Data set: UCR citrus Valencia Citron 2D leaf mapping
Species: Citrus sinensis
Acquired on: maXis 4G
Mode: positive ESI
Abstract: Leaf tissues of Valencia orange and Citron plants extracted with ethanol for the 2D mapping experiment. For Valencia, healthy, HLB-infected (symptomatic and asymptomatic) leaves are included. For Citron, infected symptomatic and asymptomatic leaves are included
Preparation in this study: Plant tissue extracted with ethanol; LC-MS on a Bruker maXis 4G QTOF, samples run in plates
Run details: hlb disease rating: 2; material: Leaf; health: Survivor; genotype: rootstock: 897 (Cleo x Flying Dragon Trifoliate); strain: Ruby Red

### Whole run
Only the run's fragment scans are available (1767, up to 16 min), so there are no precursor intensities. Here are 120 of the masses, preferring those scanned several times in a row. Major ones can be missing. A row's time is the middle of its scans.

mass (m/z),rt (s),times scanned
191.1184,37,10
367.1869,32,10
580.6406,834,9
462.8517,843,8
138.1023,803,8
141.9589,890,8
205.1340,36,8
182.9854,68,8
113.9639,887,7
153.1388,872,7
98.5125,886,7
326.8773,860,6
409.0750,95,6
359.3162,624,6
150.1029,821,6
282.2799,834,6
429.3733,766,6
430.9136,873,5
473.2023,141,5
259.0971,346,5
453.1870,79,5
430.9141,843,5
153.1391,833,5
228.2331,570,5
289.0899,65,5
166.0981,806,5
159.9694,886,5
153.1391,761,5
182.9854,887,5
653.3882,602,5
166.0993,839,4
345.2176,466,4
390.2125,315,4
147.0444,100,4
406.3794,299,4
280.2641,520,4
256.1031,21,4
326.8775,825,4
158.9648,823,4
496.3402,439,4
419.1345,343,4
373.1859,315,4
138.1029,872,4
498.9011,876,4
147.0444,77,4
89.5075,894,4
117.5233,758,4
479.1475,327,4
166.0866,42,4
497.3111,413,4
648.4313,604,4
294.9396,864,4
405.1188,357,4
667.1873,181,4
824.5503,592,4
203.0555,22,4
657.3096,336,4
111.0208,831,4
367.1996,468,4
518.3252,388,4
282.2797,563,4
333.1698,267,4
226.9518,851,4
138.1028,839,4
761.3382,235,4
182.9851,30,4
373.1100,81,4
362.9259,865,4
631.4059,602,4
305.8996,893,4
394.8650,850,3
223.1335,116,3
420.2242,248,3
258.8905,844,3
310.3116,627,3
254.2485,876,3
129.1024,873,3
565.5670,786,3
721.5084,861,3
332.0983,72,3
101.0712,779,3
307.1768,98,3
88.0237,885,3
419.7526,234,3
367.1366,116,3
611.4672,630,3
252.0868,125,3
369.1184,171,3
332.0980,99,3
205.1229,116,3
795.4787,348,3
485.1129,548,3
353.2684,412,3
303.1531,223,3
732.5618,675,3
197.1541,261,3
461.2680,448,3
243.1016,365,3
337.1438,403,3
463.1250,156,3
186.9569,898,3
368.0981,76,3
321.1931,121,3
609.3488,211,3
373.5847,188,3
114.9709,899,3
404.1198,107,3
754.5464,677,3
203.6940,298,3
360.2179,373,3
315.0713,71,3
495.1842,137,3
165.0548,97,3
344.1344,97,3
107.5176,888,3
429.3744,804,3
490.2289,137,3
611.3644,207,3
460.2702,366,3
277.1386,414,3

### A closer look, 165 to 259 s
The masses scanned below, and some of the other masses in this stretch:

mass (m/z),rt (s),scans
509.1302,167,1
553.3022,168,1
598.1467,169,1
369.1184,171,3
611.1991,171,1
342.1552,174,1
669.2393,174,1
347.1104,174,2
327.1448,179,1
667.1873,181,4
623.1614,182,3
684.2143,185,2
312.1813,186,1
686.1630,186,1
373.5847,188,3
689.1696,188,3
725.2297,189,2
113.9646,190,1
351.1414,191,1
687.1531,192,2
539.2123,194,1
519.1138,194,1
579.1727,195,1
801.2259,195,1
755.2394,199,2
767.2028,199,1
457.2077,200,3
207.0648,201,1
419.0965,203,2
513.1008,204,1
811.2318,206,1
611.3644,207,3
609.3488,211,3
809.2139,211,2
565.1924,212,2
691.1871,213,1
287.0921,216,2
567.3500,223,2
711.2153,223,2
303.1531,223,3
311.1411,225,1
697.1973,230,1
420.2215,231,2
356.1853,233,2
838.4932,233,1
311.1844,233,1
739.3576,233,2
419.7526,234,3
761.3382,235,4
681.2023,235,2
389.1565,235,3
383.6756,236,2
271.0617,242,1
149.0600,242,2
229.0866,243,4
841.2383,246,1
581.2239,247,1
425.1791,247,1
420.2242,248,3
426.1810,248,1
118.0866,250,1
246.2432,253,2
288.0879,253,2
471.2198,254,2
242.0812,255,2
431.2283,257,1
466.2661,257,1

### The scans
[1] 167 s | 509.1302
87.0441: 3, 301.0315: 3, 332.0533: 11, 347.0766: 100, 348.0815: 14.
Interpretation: C23H25O13+; most likely C23H24O13 as [M+H]+. No structure assigned. Confidence 0.95. Class: Flavonoids.
Assigned peaks:
- 332.0533 = C16H12O8+•
- 347.0766 = C17H15O8+

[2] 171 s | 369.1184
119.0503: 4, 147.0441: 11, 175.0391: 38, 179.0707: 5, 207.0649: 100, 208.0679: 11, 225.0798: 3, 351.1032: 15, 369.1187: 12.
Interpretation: Ion formula C17H21O9+; adduct and structure open. Confidence 1.00.
Assigned peaks:
- 119.0503 = C8H7O+
- 147.0441 = C9H7O2+
- 175.0391 = C10H7O3+
- 179.0707 = C10H11O3+
- 207.0649 = C11H11O4+
- 369.1187 = C17H21O9+ (precursor)

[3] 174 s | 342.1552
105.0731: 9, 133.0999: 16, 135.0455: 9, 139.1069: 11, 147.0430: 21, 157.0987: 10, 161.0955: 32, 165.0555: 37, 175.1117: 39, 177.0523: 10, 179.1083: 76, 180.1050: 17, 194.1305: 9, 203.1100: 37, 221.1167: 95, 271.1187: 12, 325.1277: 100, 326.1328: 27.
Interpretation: Ion formula C16H24NO7+; adduct and structure open. Confidence 0.94.
Assigned peaks:
- 161.0955 = C11H13O+
- 165.0555 = C9H9O3+
- 175.1117 = C12H15O+
- 221.1167 = C13H17O3+
- 271.1187 = C13H19O6+
- 325.1277 = C16H21O7+

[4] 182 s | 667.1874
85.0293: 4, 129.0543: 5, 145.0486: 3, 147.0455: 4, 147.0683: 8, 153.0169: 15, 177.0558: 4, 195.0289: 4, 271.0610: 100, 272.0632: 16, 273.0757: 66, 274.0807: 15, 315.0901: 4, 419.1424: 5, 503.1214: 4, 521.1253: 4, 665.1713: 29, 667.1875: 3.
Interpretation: C30H35O17+; most likely C30H34O17 as [M+H]+. No structure assigned. Confidence 0.92. Class: Flavonoids.
Assigned peaks:
- 129.0543 = C6H9O3+
- 271.0610 = C15H11O5+
- 273.0757 = C15H13O5+
- 503.1214 = C24H23O12+
- 667.1875 = C30H35O17+ (precursor)

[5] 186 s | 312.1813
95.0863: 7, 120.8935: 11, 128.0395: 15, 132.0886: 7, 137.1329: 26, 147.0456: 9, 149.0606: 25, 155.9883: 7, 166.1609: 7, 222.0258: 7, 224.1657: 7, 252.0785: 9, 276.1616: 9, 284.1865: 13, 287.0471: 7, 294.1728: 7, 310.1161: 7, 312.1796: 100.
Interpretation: Best ion formula, uncertain: C16H26NO5+.

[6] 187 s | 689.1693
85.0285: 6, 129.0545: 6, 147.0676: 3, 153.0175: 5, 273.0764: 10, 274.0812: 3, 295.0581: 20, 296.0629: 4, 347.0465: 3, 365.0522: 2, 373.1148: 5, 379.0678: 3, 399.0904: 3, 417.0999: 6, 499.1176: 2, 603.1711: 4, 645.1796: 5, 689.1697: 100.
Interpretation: C30H34NaO17+; most likely C30H34O17 as [M+Na]+. No structure assigned. Confidence 0.97. Class: Flavonoids.
Possible structures for C30H34O17 [M+Na]+ (probability):
- 0.44 6''-O-Malonylnaringin, CC1OC(OC2C(Oc3cc(O)c4c(c3)OC(c3ccc(O)cc3)CC4=O)OC(COC(=O)CC(=O)O)C(O)C2O)C(O)C(O)C1O
- 0.56 not listed
Assigned peaks:
- 85.0285 = C4H5O2+
- 129.0545 = C6H9O3+
- 153.0175 = C7H5O4+
- 273.0764 = C15H13O5+
- 295.0581 = C15H12NaO5+
- 365.0522 = C16H13O10+
- 373.1148 = C16H21O10+
- 379.0678 = C17H15O10+
- 399.0904 = C15H20NaO11+
- 417.0999 = C15H22NaO12+
- 645.1796 = C29H34NaO15+
- 689.1697 = C30H34NaO17+ (precursor)

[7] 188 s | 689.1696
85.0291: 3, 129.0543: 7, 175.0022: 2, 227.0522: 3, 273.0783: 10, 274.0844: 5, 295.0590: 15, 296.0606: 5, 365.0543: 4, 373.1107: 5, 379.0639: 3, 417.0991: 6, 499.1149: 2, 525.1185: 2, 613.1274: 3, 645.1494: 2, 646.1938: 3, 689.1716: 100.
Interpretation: Ion formula C30H34NaO17+; adduct and structure open. Confidence 0.99.
Assigned peaks:
- 85.0291 = C4H5O2+
- 129.0543 = C6H9O3+
- 227.0522 = C8H12NaO6+
- 295.0590 = C15H12NaO5+
- 373.1107 = C14H22NaO10+
- 379.0639 = C15H16NaO10+
- 689.1716 = C30H34NaO17+ (precursor)

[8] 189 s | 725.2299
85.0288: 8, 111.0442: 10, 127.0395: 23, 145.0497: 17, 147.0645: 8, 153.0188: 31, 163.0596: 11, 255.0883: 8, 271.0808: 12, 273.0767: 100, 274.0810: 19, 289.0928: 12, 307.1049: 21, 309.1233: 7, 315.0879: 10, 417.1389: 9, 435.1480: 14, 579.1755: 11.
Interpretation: Level 3: C33H40O18 | [M+H]+ | Melitidin or isomer | CC1OC(OC2C(Oc3cc(O)c4c(c3)OC(c3ccc(O)cc3)CC4=O)OC(COC(=O)CC(C)(O)CC(=O)O)C(O)C2O)C(O)C(O)C1O. Belongs to Phenylpropanoids and polyketides > Flavonoids.
Assigned peaks:
- 85.0288 = C4H5O2+
- 111.0442 = C6H7O2+
- 127.0395 = C6H7O3+
- 145.0497 = C6H9O4+
- 147.0645 = C6H11O4+
- 153.0188 = C7H5O4+
- 163.0596 = C6H11O5+
- 271.0808 = C12H15O7+
- 273.0767 = C15H13O5+
- 289.0928 = C12H17O8+
- 315.0879 = C17H15O6+
- 417.1389 = C18H25O11+

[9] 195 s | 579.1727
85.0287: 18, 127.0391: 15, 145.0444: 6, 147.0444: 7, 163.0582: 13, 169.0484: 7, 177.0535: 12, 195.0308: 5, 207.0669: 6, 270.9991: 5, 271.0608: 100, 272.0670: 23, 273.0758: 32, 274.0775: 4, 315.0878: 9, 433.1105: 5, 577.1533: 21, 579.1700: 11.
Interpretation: [M+H]+ of C27H30O14; a weak lead is Rhoifolin, CC1OC(OC2C(Oc3cc(O)c4c(=O)cc(-c5ccc(O)cc5)oc4c3)OC(CO)C(O)C2O)C(O)C(O)C1O or something close to it. Confidence 0.56. Class: Flavonoids.
Assigned peaks:
- 85.0287 = C4H5O2+
- 127.0391 = C6H7O3+
- 147.0444 = C9H7O2+
- 271.0608 = C15H11O5+
- 273.0758 = C15H13O5+
- 315.0878 = C17H15O6+
- 579.1700 = C27H31O14+ (precursor)

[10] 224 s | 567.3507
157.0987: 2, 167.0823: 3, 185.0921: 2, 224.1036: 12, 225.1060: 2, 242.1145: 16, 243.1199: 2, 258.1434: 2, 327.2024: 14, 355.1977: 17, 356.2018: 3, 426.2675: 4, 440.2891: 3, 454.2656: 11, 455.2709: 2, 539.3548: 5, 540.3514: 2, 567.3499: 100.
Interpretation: C27H47N6O7+; most likely C27H46N6O7 as [M+H]+. No structure assigned. Confidence 0.99. Class: Carboxylic acids and derivatives.
Possible structures for C27H46N6O7 [M+H]+ (probability):
- 0.09 Cyclo(glycylleucylvalylleucylprolylseryl), CC(C)CC1N=C(O)C(C(C)C)N=C(O)C(CC(C)C)N=C(O)CN=C(O)C(CO)N=C(O)C2CCCN2C1=O
- 0.06 CCC(C)C1NC(=O)CNC(=O)C(CO)NC(=O)C2CCCN2C(=O)C(C(C)CC)NC(=O)C(C(C)C)NC1=O (in silico)
- 0.85 not listed
Assigned peaks:
- 167.0823 = C8H11N2O2+
- 185.0921 = C8H13N2O3+
- 224.1036 = C10H14N3O3+
- 242.1145 = C10H16N3O4+
- 258.1434 = C9H18N6O3+•
- 327.2024 = C15H27N4O4+
- 355.1977 = C16H27N4O5+
- 454.2656 = C21H36N5O6+
- 539.3548 = C26H47N6O6+
- 567.3499 = C27H47N6O7+ (precursor)

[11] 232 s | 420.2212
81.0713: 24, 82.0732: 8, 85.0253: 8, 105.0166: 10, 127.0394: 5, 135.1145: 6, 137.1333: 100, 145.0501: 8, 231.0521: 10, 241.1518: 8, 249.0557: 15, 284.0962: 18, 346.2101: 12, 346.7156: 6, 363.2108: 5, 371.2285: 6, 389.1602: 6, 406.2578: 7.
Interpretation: Best ion formula, uncertain: C23H34NO4S+. Confidence 0.59.
Assigned peaks:
- 127.0394 = C6H7O3+
- 137.1333 = C10H17+
- 145.0501 = C6H9O4+
- 231.0521 = C12H9NO4+•
- 284.0962 = C13H18NO4S+

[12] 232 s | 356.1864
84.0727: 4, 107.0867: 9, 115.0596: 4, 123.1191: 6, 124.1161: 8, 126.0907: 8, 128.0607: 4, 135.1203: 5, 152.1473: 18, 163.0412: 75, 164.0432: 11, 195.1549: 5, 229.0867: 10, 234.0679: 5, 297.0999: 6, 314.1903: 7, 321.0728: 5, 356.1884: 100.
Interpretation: Ion formula C21H26NO4+; adduct and structure open. Confidence 0.95.
Assigned peaks:
- 107.0867 = C8H11+
- 126.0907 = C7H12NO+
- 229.0867 = C14H13O3+
- 356.1884 = C21H26NO4+ (precursor)

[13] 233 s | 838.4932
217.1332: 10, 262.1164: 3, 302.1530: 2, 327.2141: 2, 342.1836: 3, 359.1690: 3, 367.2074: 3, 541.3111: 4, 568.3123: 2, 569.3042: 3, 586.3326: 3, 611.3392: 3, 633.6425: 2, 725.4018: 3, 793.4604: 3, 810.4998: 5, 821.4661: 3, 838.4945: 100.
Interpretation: Losses from the precursor: NH3 to 821.4661, CO to 810.4998. No formula scored well. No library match.

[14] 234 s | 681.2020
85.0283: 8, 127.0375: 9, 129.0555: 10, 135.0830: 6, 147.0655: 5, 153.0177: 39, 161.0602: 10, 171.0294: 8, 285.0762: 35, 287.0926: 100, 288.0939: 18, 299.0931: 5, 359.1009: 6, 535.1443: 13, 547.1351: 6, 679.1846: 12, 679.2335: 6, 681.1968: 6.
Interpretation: C31H37O17+; most likely C31H36O17 as [M+H]+. No structure assigned. Confidence 0.95. Class: Flavonoids.
Possible structures for C31H36O17 [M+H]+ (probability):
- 0.14 COc1ccc(C2CC(=O)c3c(O)cc(OC4OC(COC(=O)CC(=O)O)C(O)C(O)C4OC4OC(C)C(O)C(O)C4O)cc3O2)cc1 (in silico)
- 0.86 not listed
Assigned peaks:
- 85.0283 = C4H5O2+
- 129.0555 = C6H9O3+
- 147.0655 = C6H11O4+
- 153.0177 = C7H5O4+
- 161.0602 = C10H9O2+
- 171.0294 = C7H7O5+
- 285.0762 = C16H13O5+
- 287.0926 = C16H15O5+
- 299.0931 = C17H15O5+
- 535.1443 = C25H27O13+
- 681.1968 = C31H37O17+ (precursor)

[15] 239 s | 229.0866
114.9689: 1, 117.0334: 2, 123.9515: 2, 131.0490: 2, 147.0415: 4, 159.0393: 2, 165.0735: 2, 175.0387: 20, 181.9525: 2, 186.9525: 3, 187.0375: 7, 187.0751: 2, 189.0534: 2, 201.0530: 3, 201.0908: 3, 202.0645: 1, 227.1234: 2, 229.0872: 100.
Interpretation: Ion formula C14H13O3+; adduct and structure open. Confidence 1.00.
Possible structures (probability):
- 0.18 Marmesin, CC(C)(O)C1Cc2cc3ccc(=O)oc3cc2O1 as [M+H-H2O]+
- 0.12 2-prop-1-en-2-yl-2,3-dihydrofuro[2,3-g]chromen-6-one, C=C(C)C1Cc2cc3oc(=O)ccc3cc2O1 as [M+H]+
- 0.10 angenomalin, C=C(C)C1Cc2c(ccc3ccc(=O)oc23)O1 as [M+H]+
- 0.60 not listed
Assigned peaks:
- 117.0334 = C8H5O+
- 131.0490 = C9H7O+
- 175.0387 = C10H7O3+
- 187.0751 = C12H11O2+
- 201.0908 = C13H13O2+
- 229.0872 = C14H13O3+ (precursor)

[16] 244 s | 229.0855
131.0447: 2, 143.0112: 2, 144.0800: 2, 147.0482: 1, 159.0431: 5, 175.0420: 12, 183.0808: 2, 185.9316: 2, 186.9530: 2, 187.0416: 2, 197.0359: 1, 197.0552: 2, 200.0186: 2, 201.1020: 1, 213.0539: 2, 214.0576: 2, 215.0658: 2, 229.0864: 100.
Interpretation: Ion formula C14H13O3+; adduct and structure open. A better scan would help confirm this.

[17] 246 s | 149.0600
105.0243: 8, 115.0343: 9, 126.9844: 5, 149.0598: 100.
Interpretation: Best ion formula, uncertain: C9H9O2+.

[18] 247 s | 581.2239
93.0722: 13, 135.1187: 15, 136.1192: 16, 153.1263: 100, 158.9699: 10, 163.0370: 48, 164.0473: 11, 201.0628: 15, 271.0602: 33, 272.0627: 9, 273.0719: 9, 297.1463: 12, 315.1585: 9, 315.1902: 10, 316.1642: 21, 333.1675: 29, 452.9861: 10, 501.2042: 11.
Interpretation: Ion formula C28H37O13+; adduct and structure open. A better scan would help confirm this.

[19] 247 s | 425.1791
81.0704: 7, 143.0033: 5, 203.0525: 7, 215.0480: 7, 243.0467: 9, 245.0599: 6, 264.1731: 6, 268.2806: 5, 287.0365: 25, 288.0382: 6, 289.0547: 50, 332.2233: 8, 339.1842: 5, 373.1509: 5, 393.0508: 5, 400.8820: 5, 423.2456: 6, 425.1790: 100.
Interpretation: C19H30NaO9+; most likely C19H30O9 as [M+Na]+. No structure assigned. Confidence 0.79.
Possible structures for C19H30O9 [M+Na]+ (probability):
- 0.14 CC(C)=CCCC(C)=CCOC1OC(COC(=O)CC(=O)O)C(O)C(O)C1O
- 0.09 C=CC(C)(CCC=C(C)C)OC1OC(COC(=O)CC(=O)O)C(O)C(O)C1O
- 0.77 not listed
Assigned peaks:
- 81.0704 = C6H9+
- 203.0525 = C6H12NaO6+
- 264.1731 = C16H24O3+•
- 289.0547 = C9H14NaO9+
- 373.1509 = C17H25O9+
- 425.1790 = C19H30NaO9+ (precursor)

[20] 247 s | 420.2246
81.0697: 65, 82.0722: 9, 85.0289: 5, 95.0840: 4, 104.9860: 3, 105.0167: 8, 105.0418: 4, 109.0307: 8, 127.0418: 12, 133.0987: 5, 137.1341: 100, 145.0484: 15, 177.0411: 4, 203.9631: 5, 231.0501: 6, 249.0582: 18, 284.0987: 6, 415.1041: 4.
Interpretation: Comes out with scan 19, and together they fit one molecule, C19H30O9, as [M+Na]+ there and [M+NH4]+ here. The ion is then C19H34NO9+.

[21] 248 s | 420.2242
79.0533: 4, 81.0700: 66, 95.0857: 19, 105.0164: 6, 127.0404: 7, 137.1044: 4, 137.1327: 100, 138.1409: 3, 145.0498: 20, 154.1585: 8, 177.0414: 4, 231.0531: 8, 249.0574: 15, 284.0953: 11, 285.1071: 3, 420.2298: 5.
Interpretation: Comes out with scan 19, and the two masses fit one molecule, C19H30O9, as [M+Na]+ there and [M+NH4]+ here. [M+NH4]+ of C19H30O9; a weak lead is C=CC(C)(CCC=C(C)C)OC1OC(COC(=O)CC(=O)O)C(O)C(O)C1O or something close to it. Confidence 0.50.
Possible structures for C19H30O9 [M+NH4]+ (probability):
- 0.44 C=CC(C)(CCC=C(C)C)OC1OC(COC(=O)CC(=O)O)C(O)C(O)C1O
- 0.33 CC(C)=CCCC(C)=CCOC1OC(COC(=O)CC(=O)O)C(O)C(O)C1O
- 0.23 not listed
Assigned peaks:
- 81.0700 = C6H9+
- 95.0857 = C7H11+
- 137.1327 = C10H17+
- 145.0498 = C6H9O4+
- 154.1585 = C10H20N+

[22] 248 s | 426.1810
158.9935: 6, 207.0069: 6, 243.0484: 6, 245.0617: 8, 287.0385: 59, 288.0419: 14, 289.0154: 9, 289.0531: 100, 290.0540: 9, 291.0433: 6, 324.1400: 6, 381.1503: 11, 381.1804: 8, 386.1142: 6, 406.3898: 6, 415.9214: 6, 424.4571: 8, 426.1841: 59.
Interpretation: Best ion formula, uncertain: C19H30NaO9+. The selected precursor is its M+1 isotope peak. Confidence 0.68.

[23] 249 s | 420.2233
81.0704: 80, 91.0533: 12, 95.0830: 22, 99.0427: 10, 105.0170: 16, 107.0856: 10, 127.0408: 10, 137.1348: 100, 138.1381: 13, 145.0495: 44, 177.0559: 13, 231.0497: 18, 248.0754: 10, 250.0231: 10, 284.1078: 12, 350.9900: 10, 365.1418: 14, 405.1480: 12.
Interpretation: Appears at about the same time as scan 19, and the two masses fit one molecule, C19H30O9, as [M+Na]+ there and [M+NH4]+ here. So this ion is probably C19H34NO9+.

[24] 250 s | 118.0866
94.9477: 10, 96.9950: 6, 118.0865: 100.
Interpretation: Best ion formula, uncertain: C5H12NO2+.

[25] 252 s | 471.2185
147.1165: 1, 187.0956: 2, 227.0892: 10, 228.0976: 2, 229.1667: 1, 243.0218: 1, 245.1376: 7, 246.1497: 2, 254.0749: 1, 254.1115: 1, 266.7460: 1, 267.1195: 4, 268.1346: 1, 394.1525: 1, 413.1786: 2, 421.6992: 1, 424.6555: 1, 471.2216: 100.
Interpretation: Best ion formula, uncertain: C21H36NaO10+. A better scan would help confirm this.

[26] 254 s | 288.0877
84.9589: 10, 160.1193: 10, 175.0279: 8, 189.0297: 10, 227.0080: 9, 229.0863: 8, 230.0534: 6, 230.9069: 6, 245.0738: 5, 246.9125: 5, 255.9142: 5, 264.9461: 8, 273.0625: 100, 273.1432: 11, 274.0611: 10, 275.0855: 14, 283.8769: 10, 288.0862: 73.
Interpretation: Ion formula C15H14NO5+; adduct and structure open. A better scan would help confirm this.

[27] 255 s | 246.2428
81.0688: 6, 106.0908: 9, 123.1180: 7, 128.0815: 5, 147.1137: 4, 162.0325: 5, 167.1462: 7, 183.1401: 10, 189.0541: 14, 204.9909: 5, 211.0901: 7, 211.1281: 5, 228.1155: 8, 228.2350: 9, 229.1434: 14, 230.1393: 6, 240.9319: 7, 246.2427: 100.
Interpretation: Best ion formula, uncertain: C14H32NO2+. A better scan would help confirm this.

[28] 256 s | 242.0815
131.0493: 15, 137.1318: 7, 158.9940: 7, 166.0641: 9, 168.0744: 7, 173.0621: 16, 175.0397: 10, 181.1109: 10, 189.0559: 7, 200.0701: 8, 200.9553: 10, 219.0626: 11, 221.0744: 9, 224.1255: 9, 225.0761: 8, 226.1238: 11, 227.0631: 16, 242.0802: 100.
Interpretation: Best ion formula, uncertain: C14H12NO3+. A better scan would help confirm this.

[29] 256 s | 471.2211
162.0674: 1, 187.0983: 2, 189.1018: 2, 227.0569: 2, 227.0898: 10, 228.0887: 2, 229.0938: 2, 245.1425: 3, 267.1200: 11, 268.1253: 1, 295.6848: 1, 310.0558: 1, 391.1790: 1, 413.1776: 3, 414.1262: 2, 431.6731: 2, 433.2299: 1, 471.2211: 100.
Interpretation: Ion formula C21H36NaO10+; adduct and structure open. A better scan would help confirm this.

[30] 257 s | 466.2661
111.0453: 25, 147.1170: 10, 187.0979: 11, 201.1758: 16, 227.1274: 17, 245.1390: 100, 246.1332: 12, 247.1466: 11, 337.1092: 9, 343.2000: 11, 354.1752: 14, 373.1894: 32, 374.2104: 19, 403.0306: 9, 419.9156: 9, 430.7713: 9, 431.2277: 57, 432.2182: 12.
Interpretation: C21H40NO10+; most likely C21H36O10 as [M+NH4]+. No structure assigned. This ion alone may not settle the call. Confidence 0.73.
Assigned peaks:
- 111.0453 = C6H7O2+
- 147.1170 = C11H15+
- 227.1274 = C12H19O4+
- 245.1390 = C12H21O5+
- 246.1332 = C11H20NO5+
- 343.2000 = C17H29NO6+•
- 354.1752 = C14H28NO9+
- 431.2277 = C21H35O9+

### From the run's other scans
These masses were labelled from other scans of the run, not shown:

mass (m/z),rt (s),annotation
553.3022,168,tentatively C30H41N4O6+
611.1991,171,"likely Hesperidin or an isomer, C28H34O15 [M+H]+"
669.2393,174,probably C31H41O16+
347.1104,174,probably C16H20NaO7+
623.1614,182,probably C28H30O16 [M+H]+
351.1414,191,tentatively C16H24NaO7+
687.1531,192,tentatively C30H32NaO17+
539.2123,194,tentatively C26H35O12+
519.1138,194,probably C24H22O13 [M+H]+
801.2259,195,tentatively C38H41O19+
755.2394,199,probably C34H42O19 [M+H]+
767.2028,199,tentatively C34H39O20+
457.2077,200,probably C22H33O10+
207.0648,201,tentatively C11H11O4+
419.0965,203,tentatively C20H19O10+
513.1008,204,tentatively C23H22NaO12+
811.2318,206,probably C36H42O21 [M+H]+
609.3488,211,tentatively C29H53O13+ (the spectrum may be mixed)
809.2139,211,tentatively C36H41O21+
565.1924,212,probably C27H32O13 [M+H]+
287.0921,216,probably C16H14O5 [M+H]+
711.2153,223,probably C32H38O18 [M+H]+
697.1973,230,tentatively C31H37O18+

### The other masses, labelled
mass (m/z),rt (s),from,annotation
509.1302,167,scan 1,probably C23H24O13 [M+H]+
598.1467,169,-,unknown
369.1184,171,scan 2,C17H21O9+
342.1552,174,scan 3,C16H24NO7+
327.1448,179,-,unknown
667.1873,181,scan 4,probably C30H34O17 [M+H]+
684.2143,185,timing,probably [M+NH4]+ of the molecule that gives 667.1873 (C30H34O17)
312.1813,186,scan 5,tentatively C16H26NO5+
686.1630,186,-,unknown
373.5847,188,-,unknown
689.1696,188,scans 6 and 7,probably C30H34O17 [M+Na]+
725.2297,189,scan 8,"tentatively Melitidin or an isomer, C33H40O18 [M+H]+"
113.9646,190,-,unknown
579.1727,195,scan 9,"tentatively Rhoifolin or an isomer, C27H30O14 [M+H]+"
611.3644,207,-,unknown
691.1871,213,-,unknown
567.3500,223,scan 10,probably C27H46N6O7 [M+H]+
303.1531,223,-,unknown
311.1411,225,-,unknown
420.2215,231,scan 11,tentatively C23H34NO4S+
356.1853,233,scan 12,C21H26NO4+
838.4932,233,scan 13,unknown
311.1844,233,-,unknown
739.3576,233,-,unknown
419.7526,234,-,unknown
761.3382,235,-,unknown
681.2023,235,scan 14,probably C31H36O17 [M+H]+
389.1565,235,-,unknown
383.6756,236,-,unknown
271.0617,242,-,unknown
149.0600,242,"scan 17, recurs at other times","tentatively C9H9O2+ (perhaps background, or a peak's tail)"
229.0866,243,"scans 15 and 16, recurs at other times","C14H13O3+ (perhaps background, or a peak's tail)"
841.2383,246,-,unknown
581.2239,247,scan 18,probably C28H37O13+
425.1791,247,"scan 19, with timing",probably [M+Na]+ of the molecule that gives 420.2242 (C19H30O9)
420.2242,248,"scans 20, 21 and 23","tentatively C=CC(C)(CCC=C(C)C)OC1OC(COC(=O)CC(=O)O)C(O)C(O)C1O or an isomer, C19H30O9 [M+NH4]+"
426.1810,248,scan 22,perhaps an isotope peak of C19H30NaO9+
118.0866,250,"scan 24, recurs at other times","tentatively C5H12NO2+ (perhaps background, or a peak's tail)"
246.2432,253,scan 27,tentatively C14H32NO2+
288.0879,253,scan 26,probably C15H14NO5+
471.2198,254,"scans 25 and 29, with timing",probably [M+Na]+ of the molecule that gives 466.2661 (C21H36O10)
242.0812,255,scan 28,tentatively C14H12NO3+
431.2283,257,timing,probably [M+H-H2O]+ of the molecule that gives 466.2661 (C21H36O10)
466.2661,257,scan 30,probably C21H36O10 [M+NH4]+

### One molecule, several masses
- At 181 s, 2 masses probably come from one molecule, C30H34O17: 667.1873 [M+H]+ and 684.2143 [M+NH4]+.
- At 248 s, 2 masses probably come from one molecule, tentatively C=CC(C)(CCC=C(C)C)OC1OC(COC(=O)CC(=O)O)C(O)C(O)C1O or an isomer (C19H30O9): 420.2242 [M+NH4]+ and 425.1791 [M+Na]+.
- At 257 s, 3 masses probably come from one molecule, C21H36O10: 466.2661 [M+NH4]+, 471.2198 [M+Na]+ and 431.2283 [M+H-H2O]+.